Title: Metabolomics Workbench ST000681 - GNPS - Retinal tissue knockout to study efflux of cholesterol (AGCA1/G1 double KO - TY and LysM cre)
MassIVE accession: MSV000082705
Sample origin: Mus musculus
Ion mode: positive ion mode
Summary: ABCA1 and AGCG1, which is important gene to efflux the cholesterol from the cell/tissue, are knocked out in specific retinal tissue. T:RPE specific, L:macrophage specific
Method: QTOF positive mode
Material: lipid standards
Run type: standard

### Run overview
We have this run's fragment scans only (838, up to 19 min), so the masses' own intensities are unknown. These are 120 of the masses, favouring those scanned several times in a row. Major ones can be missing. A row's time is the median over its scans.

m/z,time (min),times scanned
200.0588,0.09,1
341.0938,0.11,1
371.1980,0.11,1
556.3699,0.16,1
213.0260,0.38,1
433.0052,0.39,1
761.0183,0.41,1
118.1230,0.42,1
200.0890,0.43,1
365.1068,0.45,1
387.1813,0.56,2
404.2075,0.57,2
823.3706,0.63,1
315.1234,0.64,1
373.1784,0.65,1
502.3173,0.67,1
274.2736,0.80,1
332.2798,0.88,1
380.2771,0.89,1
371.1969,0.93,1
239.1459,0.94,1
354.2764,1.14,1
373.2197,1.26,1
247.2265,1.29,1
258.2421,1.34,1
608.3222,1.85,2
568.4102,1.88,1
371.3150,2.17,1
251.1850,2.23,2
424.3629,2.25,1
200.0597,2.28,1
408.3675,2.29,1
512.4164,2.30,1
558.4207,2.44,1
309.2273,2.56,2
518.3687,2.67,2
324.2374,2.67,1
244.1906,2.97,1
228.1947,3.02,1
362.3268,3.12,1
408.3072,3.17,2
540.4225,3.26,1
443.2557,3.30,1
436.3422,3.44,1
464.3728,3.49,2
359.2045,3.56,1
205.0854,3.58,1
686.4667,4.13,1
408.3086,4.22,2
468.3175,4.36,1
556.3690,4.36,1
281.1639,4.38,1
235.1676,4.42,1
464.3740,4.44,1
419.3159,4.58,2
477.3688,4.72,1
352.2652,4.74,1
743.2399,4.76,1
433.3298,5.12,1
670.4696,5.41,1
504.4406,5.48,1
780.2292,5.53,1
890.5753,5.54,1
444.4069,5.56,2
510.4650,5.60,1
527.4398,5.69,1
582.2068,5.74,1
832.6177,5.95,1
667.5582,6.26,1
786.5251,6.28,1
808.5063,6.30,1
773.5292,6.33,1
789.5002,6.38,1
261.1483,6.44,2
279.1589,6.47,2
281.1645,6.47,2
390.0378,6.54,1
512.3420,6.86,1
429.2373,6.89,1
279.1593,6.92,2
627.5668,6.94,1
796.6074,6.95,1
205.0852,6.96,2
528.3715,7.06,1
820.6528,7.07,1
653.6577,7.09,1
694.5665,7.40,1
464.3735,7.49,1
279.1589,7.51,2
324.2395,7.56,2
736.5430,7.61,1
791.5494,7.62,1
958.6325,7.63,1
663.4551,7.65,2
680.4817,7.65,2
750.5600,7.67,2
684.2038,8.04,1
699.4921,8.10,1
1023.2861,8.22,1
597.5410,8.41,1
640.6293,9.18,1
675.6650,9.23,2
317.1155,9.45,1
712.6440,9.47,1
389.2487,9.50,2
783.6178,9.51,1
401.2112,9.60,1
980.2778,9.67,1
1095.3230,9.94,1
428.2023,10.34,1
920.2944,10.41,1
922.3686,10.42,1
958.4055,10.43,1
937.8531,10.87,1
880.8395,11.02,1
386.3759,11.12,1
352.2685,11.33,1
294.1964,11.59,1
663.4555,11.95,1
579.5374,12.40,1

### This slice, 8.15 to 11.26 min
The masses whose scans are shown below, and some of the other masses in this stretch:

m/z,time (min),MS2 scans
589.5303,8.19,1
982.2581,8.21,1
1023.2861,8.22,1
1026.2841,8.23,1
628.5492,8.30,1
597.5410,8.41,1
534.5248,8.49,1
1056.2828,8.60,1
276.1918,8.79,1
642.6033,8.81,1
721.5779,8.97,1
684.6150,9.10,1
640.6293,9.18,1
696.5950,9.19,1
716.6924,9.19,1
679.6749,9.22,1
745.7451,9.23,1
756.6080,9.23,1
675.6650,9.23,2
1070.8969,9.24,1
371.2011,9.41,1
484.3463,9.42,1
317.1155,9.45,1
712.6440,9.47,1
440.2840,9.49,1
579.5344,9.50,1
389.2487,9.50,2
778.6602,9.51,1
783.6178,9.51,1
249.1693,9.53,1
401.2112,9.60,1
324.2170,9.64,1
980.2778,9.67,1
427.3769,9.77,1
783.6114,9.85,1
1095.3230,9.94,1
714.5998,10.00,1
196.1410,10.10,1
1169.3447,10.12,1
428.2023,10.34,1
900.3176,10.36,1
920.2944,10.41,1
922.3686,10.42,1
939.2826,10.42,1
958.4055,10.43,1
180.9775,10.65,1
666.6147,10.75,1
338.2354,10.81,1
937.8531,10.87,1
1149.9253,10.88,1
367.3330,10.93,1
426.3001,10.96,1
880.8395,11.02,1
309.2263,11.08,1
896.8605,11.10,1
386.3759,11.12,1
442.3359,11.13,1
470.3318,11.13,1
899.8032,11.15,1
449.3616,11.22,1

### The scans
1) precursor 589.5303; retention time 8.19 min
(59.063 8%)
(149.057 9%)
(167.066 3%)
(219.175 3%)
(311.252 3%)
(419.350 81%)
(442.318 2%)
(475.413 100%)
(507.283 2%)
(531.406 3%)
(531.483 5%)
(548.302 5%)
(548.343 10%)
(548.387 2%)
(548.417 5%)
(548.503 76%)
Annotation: The ion is C37H69N2O3+. Another ion of the same compound would help confirm this. Estimated probability 0.98.

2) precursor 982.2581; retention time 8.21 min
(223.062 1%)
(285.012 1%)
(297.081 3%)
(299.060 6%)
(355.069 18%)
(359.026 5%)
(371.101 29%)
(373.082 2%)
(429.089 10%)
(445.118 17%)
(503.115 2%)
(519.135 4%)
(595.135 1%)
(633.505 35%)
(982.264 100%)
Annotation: Reads as siloxane background ion. Estimated probability 0.95.

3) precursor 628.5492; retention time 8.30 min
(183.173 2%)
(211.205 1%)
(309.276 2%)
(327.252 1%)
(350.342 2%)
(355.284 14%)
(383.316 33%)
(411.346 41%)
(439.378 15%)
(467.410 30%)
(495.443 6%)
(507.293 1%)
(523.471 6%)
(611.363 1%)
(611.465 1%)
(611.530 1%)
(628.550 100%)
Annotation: [M+NH4]+ of TG 34:0, C37H70O6 (rule-based lipid annotation). Sum composition; the individual chains are not resolved.

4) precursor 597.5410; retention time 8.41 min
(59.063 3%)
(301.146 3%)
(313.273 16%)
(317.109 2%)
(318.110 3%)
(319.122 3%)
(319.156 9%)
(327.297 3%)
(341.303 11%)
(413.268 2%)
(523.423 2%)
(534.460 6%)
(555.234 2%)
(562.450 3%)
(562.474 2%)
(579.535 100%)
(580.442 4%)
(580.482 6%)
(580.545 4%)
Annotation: Tentative composition C37H73O5+. Another ion of the same compound would help confirm this. Estimated probability 0.66.

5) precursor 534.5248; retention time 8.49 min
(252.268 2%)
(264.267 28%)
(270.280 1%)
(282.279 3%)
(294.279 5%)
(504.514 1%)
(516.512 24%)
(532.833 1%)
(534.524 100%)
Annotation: Level 3: Cer 18:1;O2/17:0 | C35H69NO3 | [M+H-H2O]+.

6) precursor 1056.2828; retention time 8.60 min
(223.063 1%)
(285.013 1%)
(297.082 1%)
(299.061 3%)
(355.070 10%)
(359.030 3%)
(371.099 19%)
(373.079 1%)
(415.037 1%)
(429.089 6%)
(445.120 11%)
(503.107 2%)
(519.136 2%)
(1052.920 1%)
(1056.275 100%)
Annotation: Reads as siloxane background ion. Estimated probability 0.95.

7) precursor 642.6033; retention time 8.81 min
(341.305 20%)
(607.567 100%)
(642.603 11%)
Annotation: Tentative composition C39H80NO5+.

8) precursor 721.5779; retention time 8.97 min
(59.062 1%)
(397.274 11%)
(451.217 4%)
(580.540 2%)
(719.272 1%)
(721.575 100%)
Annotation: Tentatively CCCCCCCCCC=CCCCCCCCCCC(=O)OC1CCC2(C)C(CCC3C2CC(O)C2(C)C(C(C)CCC(=O)O)CCC32)C1 or a related isomer (C45H78O5, [M+Na]+). Estimated probability 0.67.

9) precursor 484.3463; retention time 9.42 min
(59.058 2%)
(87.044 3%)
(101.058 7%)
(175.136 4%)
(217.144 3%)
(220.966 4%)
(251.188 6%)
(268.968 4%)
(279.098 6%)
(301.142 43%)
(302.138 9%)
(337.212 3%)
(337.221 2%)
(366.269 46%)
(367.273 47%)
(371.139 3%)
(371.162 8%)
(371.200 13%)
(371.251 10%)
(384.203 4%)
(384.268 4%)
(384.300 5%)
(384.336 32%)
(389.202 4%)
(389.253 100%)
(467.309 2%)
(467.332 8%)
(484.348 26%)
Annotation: Formula candidates: C27H50NO4S+ 0.12. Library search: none.

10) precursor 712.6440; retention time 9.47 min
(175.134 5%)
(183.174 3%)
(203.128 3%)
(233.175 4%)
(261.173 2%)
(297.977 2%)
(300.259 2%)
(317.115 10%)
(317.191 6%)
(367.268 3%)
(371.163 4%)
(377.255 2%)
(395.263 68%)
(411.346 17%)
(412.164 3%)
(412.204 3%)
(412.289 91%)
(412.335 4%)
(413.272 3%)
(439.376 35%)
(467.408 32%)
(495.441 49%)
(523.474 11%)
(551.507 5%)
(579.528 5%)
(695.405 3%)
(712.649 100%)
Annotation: Lipid: TG 40:0 (C43H82O6, [M+NH4]+). Sum composition; the individual chains are not resolved.

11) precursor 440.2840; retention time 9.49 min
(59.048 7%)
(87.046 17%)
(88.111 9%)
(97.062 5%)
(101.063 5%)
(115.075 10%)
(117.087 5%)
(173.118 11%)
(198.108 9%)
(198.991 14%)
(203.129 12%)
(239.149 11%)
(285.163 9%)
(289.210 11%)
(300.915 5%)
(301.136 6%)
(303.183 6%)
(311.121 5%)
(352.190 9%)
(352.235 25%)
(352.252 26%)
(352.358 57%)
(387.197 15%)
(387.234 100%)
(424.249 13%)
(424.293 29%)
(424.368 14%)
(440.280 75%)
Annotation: Fragments with one fitting formula: 88.111 C5H14N+, 59.048 C3H7O+. No formula scored well. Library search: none.

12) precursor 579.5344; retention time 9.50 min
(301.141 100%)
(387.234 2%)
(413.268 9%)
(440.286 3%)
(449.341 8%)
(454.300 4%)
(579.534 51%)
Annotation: Formula candidates: C37H71O4+ 0.40. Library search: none.

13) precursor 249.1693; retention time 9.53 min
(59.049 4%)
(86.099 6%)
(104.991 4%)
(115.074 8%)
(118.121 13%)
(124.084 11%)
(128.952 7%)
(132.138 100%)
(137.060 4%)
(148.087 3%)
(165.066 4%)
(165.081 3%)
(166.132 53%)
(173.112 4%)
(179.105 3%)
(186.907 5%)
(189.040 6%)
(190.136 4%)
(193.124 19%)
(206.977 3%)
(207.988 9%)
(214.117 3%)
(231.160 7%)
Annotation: Fragments with one fitting formula: 132.138 C7H18NO+. Formula candidates: C13H21N4O+ 0.38. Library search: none.

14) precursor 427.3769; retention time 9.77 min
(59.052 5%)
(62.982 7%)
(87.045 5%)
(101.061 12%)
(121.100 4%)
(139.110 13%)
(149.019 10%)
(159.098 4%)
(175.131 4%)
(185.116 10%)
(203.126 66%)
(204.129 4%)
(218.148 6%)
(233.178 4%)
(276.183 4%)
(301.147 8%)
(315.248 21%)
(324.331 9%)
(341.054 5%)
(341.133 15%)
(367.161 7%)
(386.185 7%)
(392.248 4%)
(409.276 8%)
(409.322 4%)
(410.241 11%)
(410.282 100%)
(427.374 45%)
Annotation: Ion C26H51O4+, likely [M+H]+ of C26H50O4; structure open.

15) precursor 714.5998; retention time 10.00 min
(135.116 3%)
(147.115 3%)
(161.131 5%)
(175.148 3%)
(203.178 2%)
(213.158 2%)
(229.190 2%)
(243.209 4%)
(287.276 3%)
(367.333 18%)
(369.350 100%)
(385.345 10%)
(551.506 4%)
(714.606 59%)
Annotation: Formula candidates: C40H80N3O7+ 0.16. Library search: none.

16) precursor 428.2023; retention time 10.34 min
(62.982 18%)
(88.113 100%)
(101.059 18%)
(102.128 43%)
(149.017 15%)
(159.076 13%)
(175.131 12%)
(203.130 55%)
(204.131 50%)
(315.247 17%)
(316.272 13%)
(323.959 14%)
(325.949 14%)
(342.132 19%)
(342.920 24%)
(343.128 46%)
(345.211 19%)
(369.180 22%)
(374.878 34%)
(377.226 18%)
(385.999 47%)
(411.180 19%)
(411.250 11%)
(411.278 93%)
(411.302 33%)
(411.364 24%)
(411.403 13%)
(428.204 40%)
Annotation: Fragments with one fitting formula: 102.128 C6H16N+, 88.113 C5H14N+. No formula scored well. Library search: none.

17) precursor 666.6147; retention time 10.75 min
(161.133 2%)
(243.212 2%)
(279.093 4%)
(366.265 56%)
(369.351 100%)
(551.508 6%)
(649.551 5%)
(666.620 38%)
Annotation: cholesteryl ester; CE 18:2; C45H76O2; [M+NH4]+. Double-bond position and branching are not determined.

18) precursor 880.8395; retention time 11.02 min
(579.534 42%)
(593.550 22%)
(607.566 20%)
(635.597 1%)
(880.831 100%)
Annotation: Ion C55H110NO6+, likely [M+NH4]+ of C55H106O6; structure open. Estimated probability 0.99.

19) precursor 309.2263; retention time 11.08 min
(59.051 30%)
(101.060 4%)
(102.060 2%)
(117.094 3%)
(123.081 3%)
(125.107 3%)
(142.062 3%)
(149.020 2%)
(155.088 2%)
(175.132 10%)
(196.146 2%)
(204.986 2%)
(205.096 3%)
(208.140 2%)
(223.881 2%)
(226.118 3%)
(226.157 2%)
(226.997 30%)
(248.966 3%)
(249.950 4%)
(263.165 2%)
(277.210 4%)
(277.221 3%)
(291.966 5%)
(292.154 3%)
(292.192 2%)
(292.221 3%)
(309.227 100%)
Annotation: Fragments with one fitting formula: 125.107 C7H13N2+, 123.081 C8H11O+, 101.060 C5H9O2+. No formula scored well. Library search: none.

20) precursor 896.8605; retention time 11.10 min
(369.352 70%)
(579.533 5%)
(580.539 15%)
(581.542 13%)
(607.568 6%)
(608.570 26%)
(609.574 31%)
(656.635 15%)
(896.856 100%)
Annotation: Tentative composition C56H112NO6+.

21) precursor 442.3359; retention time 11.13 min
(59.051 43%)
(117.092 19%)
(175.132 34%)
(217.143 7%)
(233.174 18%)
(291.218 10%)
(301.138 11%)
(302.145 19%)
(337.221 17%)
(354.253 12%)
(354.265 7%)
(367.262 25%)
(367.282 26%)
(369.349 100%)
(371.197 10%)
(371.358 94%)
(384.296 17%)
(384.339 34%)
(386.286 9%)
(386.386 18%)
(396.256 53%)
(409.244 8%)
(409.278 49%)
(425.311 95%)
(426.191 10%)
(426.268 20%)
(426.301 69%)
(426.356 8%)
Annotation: Fragments with one fitting formula: 117.092 C6H13O2+. No formula scored well. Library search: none.

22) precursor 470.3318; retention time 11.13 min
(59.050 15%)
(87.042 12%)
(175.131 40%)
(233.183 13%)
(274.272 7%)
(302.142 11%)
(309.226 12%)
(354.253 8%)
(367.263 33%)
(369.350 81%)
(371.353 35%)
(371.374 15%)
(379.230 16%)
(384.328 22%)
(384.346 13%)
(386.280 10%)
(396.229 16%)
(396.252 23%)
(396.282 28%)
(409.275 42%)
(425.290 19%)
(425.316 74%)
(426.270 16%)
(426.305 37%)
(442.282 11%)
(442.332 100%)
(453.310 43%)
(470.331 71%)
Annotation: Precursor loses C3H2O3 to 384.328. Fragments with one fitting formula: 59.050 C3H7O+. No formula scored well. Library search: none.

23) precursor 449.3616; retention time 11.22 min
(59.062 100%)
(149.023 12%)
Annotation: Tentative composition C28H49O4+. Much of the strong signal is not assigned to this ion.

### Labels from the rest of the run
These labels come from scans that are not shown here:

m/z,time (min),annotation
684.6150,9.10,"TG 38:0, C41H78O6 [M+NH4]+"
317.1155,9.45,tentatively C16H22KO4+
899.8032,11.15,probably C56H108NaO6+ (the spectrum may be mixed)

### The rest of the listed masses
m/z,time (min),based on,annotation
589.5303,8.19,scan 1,probably C37H69N2O3+
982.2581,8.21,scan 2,probably a siloxane background ion
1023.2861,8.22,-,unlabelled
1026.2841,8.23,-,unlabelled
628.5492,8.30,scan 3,"TG 34:0, C37H70O6 [M+NH4]+"
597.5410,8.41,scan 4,tentatively C37H73O5+
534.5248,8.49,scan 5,"Cer 18:1;O2/17:0, C35H69NO3 [M+H-H2O]+"
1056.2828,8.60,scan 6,probably a siloxane background ion
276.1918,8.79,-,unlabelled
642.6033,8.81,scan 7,tentatively C39H80NO5+
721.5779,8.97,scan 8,"tentatively CCCCCCCCCC=CCCCCCCCCCC(=O)OC1CCC2(C)C(CCC3C2CC(O)C2(C)C(C(C)CCC(=O)O)CCC32)C1 or an isomer, C45H78O5 [M+Na]+"
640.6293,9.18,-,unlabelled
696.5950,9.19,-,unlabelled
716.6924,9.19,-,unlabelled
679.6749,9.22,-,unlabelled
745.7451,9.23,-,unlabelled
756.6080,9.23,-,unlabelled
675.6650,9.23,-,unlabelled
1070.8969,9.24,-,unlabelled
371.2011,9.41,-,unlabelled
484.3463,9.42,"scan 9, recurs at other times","unlabelled (perhaps background, or a peak's tail)"
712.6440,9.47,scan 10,"TG 40:0, C43H82O6 [M+NH4]+"
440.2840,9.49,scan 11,unlabelled
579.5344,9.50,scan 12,unlabelled
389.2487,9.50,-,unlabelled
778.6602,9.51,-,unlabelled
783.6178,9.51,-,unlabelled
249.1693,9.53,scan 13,unlabelled
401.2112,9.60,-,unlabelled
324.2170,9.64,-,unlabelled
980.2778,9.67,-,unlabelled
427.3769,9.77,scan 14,probably C26H50O4 [M+H]+
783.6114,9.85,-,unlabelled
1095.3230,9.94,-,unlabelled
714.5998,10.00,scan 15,unlabelled
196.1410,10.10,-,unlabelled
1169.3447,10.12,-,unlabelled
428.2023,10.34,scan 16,unlabelled
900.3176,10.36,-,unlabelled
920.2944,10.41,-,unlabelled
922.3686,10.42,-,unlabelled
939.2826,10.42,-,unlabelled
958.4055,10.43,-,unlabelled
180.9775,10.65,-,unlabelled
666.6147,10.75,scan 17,"CE 18:2, C45H76O2 [M+NH4]+"
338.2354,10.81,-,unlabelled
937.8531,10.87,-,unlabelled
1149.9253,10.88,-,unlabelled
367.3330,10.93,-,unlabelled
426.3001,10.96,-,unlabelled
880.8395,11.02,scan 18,probably C55H106O6 [M+NH4]+
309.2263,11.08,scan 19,unlabelled
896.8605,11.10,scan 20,perhaps an isotope peak of C56H112NO6+
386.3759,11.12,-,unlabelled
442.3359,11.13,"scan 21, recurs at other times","unlabelled (perhaps background, or a peak's tail)"
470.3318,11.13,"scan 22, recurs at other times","unlabelled (perhaps background, or a peak's tail)"
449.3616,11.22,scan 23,tentatively C28H49O4+ (the spectrum may be mixed)